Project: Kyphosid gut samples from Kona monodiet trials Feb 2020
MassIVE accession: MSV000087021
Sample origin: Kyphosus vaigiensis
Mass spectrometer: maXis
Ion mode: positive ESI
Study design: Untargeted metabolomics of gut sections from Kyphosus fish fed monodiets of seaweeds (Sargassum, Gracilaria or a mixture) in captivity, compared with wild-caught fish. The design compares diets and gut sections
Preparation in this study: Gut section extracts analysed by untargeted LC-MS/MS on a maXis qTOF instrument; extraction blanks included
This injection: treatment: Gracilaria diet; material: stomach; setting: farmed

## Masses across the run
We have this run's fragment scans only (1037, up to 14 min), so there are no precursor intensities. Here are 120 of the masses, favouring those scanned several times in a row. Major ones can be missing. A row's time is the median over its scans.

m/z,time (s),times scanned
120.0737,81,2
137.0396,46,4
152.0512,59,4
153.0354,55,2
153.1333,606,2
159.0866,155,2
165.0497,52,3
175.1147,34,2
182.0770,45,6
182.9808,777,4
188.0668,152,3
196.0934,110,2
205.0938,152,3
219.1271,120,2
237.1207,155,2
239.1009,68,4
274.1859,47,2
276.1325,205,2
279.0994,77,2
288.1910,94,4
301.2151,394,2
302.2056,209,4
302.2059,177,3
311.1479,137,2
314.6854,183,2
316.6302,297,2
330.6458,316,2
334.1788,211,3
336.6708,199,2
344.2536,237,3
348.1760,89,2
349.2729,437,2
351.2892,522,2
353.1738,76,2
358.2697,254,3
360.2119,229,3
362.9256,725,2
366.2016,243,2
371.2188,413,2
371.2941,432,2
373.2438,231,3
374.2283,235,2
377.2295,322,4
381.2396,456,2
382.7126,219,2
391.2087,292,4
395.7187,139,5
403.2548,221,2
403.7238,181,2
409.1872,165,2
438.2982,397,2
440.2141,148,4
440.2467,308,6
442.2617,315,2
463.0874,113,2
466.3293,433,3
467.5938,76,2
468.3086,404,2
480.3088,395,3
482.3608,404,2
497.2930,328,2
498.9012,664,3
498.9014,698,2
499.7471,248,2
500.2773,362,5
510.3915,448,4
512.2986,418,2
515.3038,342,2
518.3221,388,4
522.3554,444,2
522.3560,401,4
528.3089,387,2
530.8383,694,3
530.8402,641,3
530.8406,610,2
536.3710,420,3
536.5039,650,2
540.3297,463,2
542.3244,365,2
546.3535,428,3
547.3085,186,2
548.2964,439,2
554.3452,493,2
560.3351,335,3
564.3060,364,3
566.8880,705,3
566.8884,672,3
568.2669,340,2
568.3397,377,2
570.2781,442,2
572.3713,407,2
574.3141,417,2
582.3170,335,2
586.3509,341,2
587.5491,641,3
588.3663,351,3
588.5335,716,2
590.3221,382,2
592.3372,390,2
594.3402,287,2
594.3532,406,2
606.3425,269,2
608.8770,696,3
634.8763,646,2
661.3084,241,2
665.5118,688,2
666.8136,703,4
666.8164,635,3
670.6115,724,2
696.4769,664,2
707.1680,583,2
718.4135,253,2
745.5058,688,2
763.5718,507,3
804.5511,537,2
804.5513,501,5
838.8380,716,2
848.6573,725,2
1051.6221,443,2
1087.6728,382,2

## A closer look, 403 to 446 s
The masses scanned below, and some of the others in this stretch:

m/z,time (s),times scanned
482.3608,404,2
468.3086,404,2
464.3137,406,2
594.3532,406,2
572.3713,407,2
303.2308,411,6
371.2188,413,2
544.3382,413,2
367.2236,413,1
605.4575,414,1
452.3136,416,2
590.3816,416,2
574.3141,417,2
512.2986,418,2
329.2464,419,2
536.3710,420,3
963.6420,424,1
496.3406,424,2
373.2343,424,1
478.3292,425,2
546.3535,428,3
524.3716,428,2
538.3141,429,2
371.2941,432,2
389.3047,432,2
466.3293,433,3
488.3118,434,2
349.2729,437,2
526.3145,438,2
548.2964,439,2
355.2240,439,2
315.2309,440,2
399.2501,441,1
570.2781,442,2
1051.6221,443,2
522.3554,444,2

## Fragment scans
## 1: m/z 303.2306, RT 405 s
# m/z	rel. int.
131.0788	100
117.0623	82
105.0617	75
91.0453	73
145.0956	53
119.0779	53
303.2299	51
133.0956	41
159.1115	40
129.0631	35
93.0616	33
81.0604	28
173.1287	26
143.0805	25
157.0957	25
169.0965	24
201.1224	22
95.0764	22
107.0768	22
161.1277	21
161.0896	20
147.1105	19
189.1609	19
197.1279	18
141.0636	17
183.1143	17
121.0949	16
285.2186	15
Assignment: Losses from the precursor: H2O to 285.2186. No formula scored well. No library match.

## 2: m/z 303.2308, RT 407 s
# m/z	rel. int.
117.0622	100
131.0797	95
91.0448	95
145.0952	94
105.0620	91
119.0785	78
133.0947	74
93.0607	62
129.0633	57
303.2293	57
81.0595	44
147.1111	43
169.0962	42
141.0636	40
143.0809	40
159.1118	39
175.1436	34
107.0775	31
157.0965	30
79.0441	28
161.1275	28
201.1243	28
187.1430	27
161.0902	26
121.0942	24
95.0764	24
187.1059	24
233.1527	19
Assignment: Ion formula C20H31O2+; adduct and structure open. May be an in-source fragment. Much of the strong signal is not assigned to this ion.

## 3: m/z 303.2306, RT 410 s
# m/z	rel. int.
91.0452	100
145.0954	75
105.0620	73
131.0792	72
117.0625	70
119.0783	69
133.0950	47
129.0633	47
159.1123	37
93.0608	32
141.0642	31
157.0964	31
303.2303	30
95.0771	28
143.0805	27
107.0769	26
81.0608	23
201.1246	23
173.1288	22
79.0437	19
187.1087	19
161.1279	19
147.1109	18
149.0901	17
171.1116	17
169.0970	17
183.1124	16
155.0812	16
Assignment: No formula scored well. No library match.

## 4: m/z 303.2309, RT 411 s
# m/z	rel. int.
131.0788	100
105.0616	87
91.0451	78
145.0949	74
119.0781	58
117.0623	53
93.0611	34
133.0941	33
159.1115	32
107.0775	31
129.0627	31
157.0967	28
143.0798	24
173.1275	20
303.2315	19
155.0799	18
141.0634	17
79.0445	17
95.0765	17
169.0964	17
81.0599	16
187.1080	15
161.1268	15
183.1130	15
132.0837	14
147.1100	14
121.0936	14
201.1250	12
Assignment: Best ion formula, uncertain: C20H31O2+. May be an in-source fragment. Much of the strong signal is not assigned to this ion.

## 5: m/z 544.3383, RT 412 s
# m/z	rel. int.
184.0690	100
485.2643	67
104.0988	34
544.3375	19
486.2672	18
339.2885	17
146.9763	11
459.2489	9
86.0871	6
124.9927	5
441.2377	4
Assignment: Ion formula C26H52NNaO7P+; adduct and structure open.

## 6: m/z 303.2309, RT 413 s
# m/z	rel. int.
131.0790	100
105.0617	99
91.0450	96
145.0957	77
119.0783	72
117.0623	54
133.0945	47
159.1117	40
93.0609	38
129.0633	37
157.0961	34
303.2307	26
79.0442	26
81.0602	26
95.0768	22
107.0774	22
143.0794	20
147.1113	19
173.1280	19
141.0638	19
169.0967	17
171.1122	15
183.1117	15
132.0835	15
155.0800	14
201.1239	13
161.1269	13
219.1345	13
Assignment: Best ion formula, uncertain: C20H31O2+. May be an in-source fragment. Much of the strong signal is not assigned to this ion.

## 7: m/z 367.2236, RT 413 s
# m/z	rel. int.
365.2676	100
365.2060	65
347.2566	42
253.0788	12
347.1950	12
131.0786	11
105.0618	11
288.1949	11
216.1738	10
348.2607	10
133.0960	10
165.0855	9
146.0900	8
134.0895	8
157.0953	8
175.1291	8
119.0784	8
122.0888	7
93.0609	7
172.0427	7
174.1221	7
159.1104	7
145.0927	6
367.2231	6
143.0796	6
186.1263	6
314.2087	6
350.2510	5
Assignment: Best ion formula, uncertain: C22H32NaO3+. A better scan would help confirm this. Much of the strong signal is not assigned to this ion.

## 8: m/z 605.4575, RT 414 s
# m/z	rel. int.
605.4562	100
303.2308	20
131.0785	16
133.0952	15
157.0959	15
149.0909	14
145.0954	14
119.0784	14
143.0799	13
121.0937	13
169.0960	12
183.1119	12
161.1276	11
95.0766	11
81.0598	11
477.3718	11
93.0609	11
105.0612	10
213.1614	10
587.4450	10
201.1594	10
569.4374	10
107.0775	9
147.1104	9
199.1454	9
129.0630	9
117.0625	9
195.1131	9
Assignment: Best ion formula, uncertain: C40H61O4+. A better scan would help confirm this. Much of the strong signal is not assigned to this ion.

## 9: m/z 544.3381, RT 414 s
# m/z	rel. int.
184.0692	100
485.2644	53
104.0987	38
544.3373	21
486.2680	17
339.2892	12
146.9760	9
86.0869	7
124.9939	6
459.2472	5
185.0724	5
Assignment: Ion formula C26H52NNaO7P+; adduct and structure open. Confidence 0.96. Likely class: Glycerophospholipids. A better scan would help confirm this.
Fragment ions: 339.2892 C24H37N+• | 544.3373 C26H52NNaO7P+ precursor

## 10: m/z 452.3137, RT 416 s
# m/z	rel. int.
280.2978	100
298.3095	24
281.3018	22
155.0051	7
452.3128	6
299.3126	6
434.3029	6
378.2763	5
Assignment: A weak lead: LPE O-17:1, C22H46NO6P, [M+H]+. A better scan would help confirm this. Confidence 0.79.
Fragment ions: 280.2978 C19H38N+ | 298.3095 C19H40NO+ | 452.3128 C22H47NO6P+ precursor

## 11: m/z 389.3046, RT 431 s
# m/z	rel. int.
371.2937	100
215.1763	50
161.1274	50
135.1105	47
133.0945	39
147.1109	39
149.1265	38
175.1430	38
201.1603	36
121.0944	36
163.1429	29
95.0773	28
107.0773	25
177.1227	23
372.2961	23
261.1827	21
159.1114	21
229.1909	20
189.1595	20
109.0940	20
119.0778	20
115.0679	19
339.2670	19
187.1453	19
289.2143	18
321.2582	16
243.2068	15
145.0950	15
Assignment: Ion formula C25H41O3+; adduct and structure open. Much of the strong signal is not assigned to this ion.

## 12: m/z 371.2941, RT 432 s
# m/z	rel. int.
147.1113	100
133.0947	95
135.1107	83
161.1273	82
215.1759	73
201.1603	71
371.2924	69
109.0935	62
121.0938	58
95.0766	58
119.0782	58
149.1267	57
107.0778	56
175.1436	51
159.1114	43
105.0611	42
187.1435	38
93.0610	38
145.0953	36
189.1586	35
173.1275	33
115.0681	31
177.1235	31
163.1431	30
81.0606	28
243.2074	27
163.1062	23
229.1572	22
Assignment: Best ion formula, uncertain: C25H39O2+. Much of the strong signal is not assigned to this ion.

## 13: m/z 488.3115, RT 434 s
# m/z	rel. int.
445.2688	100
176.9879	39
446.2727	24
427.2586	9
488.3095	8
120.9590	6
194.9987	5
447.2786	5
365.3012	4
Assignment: Ion formula C23H48NNaO6P+; adduct and structure open. A better scan would help confirm this.

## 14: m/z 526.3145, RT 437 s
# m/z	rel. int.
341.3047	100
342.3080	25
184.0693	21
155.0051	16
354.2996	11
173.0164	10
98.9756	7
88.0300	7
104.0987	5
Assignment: Ion formula C24H49NO9P+; adduct and structure open.

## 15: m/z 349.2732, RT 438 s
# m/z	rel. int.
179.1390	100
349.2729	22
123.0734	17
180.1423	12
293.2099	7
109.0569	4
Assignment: Ion formula C22H37O3+; adduct and structure open. A better scan would help confirm this. Much of the strong signal is not assigned to this ion.

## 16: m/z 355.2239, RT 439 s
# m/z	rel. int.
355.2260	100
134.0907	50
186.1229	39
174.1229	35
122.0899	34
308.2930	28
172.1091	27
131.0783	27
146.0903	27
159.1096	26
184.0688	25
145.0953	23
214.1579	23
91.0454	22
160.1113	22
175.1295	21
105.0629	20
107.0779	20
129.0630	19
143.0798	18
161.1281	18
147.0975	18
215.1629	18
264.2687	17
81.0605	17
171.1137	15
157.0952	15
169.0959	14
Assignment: Low-mass fragments fit 160.1113 C11H14N+. No formula scored well. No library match.

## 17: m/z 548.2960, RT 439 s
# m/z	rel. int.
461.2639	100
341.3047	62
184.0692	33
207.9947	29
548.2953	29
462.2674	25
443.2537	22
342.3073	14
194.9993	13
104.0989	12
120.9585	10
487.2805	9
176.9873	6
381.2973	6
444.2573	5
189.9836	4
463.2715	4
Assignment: A weak lead: LPS 18:0, C24H48NO9P, [M+Na]+.

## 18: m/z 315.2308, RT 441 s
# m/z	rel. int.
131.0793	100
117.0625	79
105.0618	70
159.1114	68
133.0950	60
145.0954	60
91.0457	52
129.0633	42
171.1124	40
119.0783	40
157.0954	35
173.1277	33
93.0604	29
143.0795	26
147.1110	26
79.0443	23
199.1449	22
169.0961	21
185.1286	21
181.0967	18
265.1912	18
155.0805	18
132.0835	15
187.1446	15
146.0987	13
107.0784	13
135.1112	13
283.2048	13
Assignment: No formula scored well. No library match.

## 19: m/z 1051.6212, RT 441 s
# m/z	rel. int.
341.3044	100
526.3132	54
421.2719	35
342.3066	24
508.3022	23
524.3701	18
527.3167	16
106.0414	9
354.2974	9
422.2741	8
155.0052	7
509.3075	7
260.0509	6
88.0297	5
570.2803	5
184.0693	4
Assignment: Comes out with scan 17, and the two masses fit one molecule, C24H48NO9P, as [M+Na]+ there and [2M+H]+ here. The ion is then C48H97N2O18P2+.

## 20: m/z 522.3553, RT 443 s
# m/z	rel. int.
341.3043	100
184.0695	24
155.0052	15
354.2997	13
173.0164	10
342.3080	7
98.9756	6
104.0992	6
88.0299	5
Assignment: Ion formula C26H53NO7P+; adduct and structure open.

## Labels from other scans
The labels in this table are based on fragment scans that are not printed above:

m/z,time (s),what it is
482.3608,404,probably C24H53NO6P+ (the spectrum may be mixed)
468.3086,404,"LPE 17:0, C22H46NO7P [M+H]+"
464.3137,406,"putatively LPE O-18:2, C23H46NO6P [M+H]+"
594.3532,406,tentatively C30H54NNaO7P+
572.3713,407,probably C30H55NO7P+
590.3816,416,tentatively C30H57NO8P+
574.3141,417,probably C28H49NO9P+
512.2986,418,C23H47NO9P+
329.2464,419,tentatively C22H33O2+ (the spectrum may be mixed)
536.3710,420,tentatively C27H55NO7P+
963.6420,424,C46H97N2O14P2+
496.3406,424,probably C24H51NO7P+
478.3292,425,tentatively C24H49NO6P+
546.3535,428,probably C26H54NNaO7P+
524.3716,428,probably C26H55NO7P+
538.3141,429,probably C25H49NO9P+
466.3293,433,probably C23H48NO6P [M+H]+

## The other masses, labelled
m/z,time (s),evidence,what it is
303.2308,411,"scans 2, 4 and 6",probably C20H31O2+ (the spectrum may be mixed)
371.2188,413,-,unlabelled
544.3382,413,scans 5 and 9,probably C26H52NNaO7P+
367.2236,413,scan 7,tentatively C22H32NaO3+ (the spectrum may be mixed)
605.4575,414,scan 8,tentatively C40H61O4+ (the spectrum may be mixed)
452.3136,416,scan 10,"tentatively LPE O-17:1, C22H46NO6P [M+H]+"
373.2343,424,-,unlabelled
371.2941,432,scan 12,tentatively C25H39O2+ (the spectrum may be mixed)
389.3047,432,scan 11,probably C25H41O3+ (the spectrum may be mixed)
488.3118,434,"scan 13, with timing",probably [M+Na]+ of the molecule that gives 466.3293 (C23H48NO6P)
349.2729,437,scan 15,probably C22H37O3+ (the spectrum may be mixed)
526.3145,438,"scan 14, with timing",probably [M+H]+ of the molecule that gives 548.2964 (tentatively LPS 18:0)
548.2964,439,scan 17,"tentatively LPS 18:0, C24H48NO9P [M+Na]+"
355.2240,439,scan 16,unlabelled
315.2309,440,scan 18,unlabelled
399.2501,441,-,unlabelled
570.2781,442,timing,probably [M+2Na-H]+ of the molecule that gives 548.2964 (tentatively LPS 18:0)
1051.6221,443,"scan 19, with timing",probably [2M+H]+ of the molecule that gives 548.2964 (tentatively LPS 18:0)
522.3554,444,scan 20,probably C26H53NO7P+

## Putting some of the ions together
- At 433 s, 2 masses probably come from one molecule, C23H48NO6P: 466.3293 [M+H]+ and 488.3118 [M+Na]+.
- At 439 s, 4 masses probably come from one molecule, tentatively LPS 18:0 (C24H48NO9P): 548.2964 [M+Na]+, 526.3145 [M+H]+, 570.2781 [M+2Na-H]+ and 1051.6221 [2M+H]+.